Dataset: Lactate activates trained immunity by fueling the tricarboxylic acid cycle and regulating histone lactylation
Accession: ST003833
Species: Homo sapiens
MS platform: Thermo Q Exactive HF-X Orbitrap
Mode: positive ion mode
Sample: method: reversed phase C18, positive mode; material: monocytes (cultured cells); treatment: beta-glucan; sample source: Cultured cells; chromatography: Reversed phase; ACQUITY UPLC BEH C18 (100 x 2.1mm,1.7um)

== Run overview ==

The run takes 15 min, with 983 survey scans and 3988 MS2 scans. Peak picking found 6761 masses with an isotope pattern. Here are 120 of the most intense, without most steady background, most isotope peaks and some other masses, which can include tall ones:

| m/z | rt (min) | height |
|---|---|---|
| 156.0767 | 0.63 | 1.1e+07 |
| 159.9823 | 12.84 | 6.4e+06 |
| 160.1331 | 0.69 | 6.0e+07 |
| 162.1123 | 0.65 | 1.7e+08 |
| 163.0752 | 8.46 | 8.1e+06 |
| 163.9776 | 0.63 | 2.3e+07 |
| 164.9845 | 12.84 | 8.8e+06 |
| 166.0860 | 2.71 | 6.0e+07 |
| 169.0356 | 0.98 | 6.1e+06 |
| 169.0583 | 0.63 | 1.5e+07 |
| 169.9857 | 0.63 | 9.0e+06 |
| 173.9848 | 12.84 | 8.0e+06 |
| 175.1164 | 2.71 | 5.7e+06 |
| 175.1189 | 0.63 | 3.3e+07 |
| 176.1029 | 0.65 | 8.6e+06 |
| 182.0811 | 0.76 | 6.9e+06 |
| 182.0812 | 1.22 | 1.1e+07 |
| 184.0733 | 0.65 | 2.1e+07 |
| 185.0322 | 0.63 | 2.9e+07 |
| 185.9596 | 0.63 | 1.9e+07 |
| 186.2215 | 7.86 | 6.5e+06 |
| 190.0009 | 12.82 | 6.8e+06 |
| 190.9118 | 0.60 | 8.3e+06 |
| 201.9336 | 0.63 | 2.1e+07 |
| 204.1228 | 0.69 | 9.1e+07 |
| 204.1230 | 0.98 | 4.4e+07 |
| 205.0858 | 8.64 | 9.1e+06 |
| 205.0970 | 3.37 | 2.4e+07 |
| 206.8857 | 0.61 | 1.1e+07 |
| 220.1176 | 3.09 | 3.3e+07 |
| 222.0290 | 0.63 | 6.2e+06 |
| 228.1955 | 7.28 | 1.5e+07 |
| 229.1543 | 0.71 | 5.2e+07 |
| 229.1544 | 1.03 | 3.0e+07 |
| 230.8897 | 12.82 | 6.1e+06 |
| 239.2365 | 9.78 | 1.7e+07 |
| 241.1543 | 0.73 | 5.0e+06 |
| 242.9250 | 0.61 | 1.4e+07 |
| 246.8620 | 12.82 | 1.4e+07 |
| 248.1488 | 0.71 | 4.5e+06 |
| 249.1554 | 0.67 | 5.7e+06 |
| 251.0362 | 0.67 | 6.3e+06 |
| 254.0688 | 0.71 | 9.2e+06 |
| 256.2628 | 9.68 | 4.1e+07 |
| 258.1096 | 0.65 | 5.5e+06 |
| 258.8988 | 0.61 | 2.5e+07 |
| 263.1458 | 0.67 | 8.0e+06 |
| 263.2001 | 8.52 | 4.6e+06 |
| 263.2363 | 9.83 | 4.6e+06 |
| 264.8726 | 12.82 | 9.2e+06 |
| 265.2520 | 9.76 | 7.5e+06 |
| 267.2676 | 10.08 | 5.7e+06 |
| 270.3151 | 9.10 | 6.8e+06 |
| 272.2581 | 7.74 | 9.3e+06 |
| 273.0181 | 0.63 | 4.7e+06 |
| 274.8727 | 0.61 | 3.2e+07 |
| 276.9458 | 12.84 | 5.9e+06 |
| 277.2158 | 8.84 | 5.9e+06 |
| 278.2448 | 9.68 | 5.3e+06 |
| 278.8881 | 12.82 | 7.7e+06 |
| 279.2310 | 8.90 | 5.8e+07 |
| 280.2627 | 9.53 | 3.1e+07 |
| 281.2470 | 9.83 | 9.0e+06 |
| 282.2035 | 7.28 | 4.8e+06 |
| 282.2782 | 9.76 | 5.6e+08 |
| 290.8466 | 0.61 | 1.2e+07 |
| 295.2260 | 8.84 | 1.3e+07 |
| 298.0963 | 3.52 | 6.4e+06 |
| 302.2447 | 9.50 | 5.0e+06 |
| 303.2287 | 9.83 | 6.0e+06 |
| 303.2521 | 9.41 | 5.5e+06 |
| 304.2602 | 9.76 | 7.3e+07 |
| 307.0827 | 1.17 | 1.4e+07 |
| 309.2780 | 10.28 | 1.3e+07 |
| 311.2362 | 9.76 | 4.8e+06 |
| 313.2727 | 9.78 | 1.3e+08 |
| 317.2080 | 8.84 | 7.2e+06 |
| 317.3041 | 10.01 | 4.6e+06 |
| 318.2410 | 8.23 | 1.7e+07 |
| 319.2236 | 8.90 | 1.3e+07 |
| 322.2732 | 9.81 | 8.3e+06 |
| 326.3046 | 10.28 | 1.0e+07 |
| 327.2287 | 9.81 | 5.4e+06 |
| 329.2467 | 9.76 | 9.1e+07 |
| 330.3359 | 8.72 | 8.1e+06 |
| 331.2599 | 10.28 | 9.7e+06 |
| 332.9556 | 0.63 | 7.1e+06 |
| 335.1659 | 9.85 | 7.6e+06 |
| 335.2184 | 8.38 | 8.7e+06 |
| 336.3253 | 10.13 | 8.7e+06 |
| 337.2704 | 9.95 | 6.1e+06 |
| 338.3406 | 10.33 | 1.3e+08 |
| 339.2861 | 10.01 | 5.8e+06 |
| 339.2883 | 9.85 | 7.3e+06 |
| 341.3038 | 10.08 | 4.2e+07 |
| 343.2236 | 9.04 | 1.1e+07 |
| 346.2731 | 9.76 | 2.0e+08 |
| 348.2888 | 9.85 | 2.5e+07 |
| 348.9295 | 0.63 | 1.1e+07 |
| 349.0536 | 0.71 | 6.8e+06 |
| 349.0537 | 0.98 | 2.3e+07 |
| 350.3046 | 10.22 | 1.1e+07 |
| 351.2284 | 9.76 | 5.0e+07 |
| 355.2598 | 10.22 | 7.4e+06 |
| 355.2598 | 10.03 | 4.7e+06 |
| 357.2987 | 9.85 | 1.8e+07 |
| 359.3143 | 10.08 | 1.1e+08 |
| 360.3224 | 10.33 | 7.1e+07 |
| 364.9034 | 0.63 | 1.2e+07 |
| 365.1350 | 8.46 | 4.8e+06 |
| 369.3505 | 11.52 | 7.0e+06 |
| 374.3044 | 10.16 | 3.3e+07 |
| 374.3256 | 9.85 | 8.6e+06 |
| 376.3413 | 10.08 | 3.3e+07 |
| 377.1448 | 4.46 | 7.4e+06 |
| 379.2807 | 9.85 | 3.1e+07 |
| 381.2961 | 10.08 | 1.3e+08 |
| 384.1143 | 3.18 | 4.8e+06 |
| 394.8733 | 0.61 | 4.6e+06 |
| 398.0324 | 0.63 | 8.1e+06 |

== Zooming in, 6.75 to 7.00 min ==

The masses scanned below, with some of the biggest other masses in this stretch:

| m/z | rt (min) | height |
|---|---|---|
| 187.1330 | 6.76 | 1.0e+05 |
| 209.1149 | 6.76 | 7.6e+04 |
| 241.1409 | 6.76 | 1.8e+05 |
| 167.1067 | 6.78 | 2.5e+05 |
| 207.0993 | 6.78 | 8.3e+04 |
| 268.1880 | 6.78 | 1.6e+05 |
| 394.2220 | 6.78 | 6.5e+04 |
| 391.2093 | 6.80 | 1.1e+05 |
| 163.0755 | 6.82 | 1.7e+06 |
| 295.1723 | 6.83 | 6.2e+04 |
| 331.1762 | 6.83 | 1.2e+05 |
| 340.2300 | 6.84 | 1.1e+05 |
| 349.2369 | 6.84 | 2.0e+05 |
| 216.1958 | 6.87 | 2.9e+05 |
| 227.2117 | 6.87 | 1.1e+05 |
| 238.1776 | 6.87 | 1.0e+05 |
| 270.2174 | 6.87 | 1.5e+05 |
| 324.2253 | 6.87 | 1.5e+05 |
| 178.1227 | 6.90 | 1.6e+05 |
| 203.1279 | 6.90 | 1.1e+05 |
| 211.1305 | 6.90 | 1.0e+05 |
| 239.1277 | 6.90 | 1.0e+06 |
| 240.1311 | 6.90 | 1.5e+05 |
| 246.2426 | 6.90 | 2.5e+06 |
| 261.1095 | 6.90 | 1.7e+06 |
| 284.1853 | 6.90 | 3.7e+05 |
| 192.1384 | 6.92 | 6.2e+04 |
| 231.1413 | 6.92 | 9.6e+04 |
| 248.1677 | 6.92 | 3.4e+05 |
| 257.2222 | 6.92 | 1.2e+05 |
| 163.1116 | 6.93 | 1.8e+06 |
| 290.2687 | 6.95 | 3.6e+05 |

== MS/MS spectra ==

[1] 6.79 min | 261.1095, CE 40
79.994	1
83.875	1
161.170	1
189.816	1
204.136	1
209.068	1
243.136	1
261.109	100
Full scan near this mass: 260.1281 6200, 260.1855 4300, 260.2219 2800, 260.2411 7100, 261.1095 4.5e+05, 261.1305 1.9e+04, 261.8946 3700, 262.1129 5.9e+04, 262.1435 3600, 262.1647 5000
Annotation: Ion formula C13H18NaO4+; adduct and structure open. This ion alone may not settle the call.

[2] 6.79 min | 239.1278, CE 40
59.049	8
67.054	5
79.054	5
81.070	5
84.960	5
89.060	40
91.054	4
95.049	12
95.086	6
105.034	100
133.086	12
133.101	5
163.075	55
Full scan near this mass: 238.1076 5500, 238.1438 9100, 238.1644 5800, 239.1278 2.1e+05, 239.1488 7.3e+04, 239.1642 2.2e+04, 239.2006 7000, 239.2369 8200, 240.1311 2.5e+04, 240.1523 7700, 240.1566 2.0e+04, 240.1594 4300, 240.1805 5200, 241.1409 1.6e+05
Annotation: C13H19O4+; most likely C13H18O4 as [M+H]+. No structure assigned.
Peak assignments:
  59.049 C3H7O+
  67.054 C5H7+
  79.054 C6H7+
  81.070 C6H9+
  89.060 C4H9O2+
  91.054 C7H7+
  95.049 C6H7O+
  95.086 C7H11+
  105.034 C7H5O+
  133.086 C6H13O3+
  133.101 C10H13+
  163.075 C10H11O2+ loss of C3H8O2
Ranked candidates for C13H18O4 [M+H]+:
  0.14 2-[2-(2-methoxyethoxy)ethoxy]-1-phenylethanone, COCCOCCOCC(=O)c1ccccc1
  0.09 1-(2-hydroxypropoxy)propan-2-yl benzoate, CC(O)COCC(C)OC(=O)c1ccccc1
  0.77 none of these

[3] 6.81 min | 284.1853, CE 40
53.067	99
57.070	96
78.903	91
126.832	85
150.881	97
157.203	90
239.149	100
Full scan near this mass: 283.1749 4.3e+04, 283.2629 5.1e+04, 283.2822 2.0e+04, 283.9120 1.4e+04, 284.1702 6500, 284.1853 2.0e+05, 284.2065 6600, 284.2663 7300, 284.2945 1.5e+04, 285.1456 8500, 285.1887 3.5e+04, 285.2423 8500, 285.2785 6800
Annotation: Tentative composition C15H26NO4+. This scan alone may not settle the call.

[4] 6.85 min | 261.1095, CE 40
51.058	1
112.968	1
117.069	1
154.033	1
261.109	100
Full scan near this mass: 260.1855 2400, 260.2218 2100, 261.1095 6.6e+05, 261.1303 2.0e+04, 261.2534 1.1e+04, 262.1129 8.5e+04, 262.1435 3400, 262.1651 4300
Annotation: Elutes with scan 2, and the two masses fit one molecule, C13H18O4, as [M+H]+ there and [M+Na]+ here. So this ion is probably C13H18NaO4+.

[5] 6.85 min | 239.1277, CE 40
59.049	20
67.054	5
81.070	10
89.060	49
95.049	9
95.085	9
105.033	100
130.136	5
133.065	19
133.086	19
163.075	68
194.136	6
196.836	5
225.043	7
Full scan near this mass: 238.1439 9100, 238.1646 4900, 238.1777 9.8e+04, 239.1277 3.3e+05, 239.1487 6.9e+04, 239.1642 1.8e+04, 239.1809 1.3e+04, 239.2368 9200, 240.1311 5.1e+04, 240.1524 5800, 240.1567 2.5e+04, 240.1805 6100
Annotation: C13H19O4+; most likely C13H18O4 as [M+H]+. No structure assigned.
Peak assignments:
  59.049 C3H7O+
  67.054 C5H7+
  81.070 C6H9+
  89.060 C4H9O2+
  95.049 C6H7O+
  95.085 C7H11+
  105.033 C7H5O+
  133.065 C9H9O+
  133.086 C6H13O3+
  163.075 C10H11O2+ loss of C3H8O2
Ranked candidates for C13H18O4 [M+H]+:
  0.14 2-[2-(2-methoxyethoxy)ethoxy]-1-phenylethanone, COCCOCCOCC(=O)c1ccccc1
  0.09 1-(2-hydroxypropoxy)propan-2-yl benzoate, CC(O)COCC(C)OC(=O)c1ccccc1
  0.77 none of these

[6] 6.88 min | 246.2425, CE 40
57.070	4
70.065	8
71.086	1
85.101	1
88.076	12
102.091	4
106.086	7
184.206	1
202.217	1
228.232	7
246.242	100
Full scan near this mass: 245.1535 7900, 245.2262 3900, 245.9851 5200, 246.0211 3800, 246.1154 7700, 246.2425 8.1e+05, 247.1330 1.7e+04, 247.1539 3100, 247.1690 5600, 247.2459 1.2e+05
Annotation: Ion formula C14H32NO2+; adduct and structure open.
Peak assignments:
  57.070 C4H9+
  71.086 C5H11+
  85.101 C6H13+
  184.206 C12H26N+ loss of C2H6O2
  202.217 C12H28NO+ loss of C2H4O
  228.232 C14H30NO+ loss of H2O
  246.242 precursor

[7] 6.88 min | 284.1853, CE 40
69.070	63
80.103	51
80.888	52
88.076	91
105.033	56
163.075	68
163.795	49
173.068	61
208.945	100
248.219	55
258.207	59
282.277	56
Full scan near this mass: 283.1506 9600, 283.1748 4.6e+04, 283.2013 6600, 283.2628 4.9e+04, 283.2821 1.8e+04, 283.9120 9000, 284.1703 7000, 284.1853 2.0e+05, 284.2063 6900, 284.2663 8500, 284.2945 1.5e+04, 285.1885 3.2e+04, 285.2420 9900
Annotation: Tentative composition C15H26NO4+. This scan alone may not settle the call.

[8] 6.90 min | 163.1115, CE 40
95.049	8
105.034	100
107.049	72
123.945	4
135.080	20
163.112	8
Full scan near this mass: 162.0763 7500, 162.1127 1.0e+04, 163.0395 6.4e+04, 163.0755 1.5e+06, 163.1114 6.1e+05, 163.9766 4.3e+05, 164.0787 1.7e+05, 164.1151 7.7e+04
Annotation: Ion formula C11H15O+; adduct and structure open.
Peak assignments:
  95.049 C6H7O+ loss of C5H8
  105.034 C7H5O+ loss of C4H10
  107.049 C7H7O+ loss of C4H8
  135.080 C9H11O+ loss of C2H4
  163.112 precursor

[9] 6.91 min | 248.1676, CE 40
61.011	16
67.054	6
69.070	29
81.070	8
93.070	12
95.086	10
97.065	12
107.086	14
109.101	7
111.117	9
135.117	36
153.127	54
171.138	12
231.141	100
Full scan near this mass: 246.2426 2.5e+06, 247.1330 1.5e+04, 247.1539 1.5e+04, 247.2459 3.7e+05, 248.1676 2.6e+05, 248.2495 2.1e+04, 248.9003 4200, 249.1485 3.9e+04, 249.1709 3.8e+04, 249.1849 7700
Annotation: Ion formula C12H26NO2S+; adduct and structure open.
Peak assignments:
  61.011 C2H5S+
  67.054 C5H7+
  69.070 C5H9+
  81.070 C6H9+
  93.070 C7H9+
  95.086 C7H11+
  97.065 C6H9O+
  107.086 C8H11+
  109.101 C8H13+
  111.117 C8H15+
  135.117 C10H15+
  153.127 C10H17O+
  171.138 C10H19O2+ loss of C2H7NS
  231.141 C12H23O2S+ loss of NH3

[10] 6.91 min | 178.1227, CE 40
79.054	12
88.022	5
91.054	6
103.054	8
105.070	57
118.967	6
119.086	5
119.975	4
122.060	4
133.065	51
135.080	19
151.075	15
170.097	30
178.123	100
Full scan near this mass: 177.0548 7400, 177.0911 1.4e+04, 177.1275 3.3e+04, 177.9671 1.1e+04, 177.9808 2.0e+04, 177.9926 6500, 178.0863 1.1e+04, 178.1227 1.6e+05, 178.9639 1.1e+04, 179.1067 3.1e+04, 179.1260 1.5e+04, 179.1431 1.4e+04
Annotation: Ion formula C11H16NO+; adduct and structure open.
Peak assignments:
  79.054 C6H7+ loss of C5H9NO
  91.054 C7H7+ loss of C4H9NO
  103.054 C8H7+ loss of C3H9NO
  105.070 C8H9+ loss of C3H7NO
  119.086 C9H11+ loss of C2H5NO
  122.060 C7H8NO+ loss of C4H8
  133.065 C9H9O+ loss of C2H7N
  135.080 C9H11O+ loss of C2H5N
  178.123 precursor

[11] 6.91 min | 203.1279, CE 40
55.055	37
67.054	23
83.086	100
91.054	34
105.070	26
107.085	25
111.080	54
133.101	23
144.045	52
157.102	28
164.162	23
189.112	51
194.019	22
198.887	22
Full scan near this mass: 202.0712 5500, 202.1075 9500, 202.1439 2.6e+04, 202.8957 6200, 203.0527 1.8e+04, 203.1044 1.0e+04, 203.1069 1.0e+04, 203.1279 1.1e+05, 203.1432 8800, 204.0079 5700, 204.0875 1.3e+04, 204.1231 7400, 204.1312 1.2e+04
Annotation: Tentative composition C10H19O4+.
Peak assignments:
  55.055 C4H7+
  67.054 C5H7+
  83.086 C6H11+
  91.054 C7H7+
  105.070 C8H9+
  107.085 C8H11+
  111.080 C7H11O+ loss of C3H8O3
  189.112 C9H17O4+ loss of CH2

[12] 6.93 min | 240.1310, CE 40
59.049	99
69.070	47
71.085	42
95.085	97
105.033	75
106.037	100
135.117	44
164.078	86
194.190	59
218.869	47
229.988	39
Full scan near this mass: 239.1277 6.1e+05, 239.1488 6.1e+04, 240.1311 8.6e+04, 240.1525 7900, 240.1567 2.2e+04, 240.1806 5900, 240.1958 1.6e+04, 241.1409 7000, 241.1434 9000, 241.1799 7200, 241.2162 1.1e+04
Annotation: C13H19O4+; most likely C13H18O4 as [M+H]+. No structure assigned. The selected precursor is its M+1 isotope peak.

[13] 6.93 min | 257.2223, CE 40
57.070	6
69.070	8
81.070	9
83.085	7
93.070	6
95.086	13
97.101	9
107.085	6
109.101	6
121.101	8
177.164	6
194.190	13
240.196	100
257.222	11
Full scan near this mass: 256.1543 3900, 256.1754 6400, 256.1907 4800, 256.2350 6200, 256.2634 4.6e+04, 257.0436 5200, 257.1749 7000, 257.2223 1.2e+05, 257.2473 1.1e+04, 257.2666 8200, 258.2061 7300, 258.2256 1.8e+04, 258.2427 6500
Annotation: C14H29N2O2+; most likely C14H28N2O2 as [M+H]+. No structure assigned. Likely class: Fatty Acyls.
Peak assignments:
  57.070 C4H9+
  69.070 C5H9+
  81.070 C6H9+
  83.085 C6H11+
  93.070 C7H9+
  95.086 C7H11+
  97.101 C7H13+
  107.085 C8H11+
  109.101 C8H13+
  121.101 C9H13+
  177.164 C13H21+
  194.190 C13H24N+ loss of CH5NO2
  240.196 C14H26NO2+ loss of NH3
  257.222 precursor
Ranked candidates:
  0.44 tetradecanediamide, NC(=O)CCCCCCCCCCCCC(N)=O as [M+H]+
  0.07 13-cyanotridecanoic acid, N#CCCCCCCCCCCCCC(=O)O as [M+NH4]+
  0.49 none of these

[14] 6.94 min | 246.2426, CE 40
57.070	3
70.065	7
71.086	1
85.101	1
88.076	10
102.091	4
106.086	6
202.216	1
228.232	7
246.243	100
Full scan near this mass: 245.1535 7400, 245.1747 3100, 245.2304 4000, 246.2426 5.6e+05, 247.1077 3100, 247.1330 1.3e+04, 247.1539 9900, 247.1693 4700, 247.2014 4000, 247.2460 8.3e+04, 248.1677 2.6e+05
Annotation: Ion formula C14H32NO2+; adduct and structure open.
Peak assignments:
  57.070 C4H9+
  71.086 C5H11+
  85.101 C6H13+
  202.216 C12H28NO+ loss of C2H4O
  228.232 C14H30NO+ loss of H2O
  246.243 precursor

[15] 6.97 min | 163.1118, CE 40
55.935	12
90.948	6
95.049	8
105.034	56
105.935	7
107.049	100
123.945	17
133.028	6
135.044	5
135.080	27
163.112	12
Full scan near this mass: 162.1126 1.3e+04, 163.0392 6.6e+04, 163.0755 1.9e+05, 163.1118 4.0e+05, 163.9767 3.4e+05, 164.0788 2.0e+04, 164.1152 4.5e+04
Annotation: Ion formula C11H15O+; adduct and structure open. This ion alone may not settle the call.
Peak assignments:
  95.049 C6H7O+ loss of C5H8
  105.034 C7H5O+ loss of C4H10
  107.049 C7H7O+ loss of C4H8
  135.080 C9H11O+ loss of C2H4
  163.112 precursor

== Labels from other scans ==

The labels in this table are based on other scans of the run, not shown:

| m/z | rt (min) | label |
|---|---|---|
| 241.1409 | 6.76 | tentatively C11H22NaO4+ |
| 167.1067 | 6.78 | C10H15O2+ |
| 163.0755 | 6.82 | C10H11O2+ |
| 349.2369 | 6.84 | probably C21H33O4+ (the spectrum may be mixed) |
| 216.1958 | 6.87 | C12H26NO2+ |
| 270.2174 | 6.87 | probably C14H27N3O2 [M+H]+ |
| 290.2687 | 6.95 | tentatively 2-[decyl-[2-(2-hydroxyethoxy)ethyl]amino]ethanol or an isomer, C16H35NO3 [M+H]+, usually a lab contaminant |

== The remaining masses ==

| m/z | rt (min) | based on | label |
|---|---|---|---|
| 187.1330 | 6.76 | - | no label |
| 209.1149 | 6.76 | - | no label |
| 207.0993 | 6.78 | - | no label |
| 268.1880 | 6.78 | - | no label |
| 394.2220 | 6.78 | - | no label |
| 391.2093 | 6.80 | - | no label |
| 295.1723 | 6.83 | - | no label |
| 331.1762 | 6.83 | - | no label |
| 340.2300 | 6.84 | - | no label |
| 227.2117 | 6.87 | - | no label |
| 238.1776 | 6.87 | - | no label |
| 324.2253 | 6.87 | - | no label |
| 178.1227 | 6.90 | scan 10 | C11H16NO+ |
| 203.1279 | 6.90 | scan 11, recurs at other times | tentatively C10H19O4+ (perhaps background, or a peak's tail) |
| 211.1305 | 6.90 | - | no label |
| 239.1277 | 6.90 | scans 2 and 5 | probably C13H18O4 [M+H]+ |
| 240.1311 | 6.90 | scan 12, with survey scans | probably an isotope peak of 239.1277 |
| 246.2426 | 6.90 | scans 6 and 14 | C14H32NO2+ |
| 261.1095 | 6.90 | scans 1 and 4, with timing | probably [M+Na]+ of the molecule that gives 239.1277 (C13H18O4) |
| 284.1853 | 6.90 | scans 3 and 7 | tentatively C15H26NO4+ |
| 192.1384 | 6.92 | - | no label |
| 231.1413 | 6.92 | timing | probably an in-source fragment of the molecule that gives 248.1677 (C12H26NO2S+) |
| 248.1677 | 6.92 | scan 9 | C12H26NO2S+ |
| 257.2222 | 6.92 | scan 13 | probably C14H28N2O2 [M+H]+ |
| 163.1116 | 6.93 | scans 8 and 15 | C11H15O+ |

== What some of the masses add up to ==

- At 6.90 min, 2 masses probably come from one molecule, C13H18O4: 239.1277 [M+H]+ and 261.1095 [M+Na]+.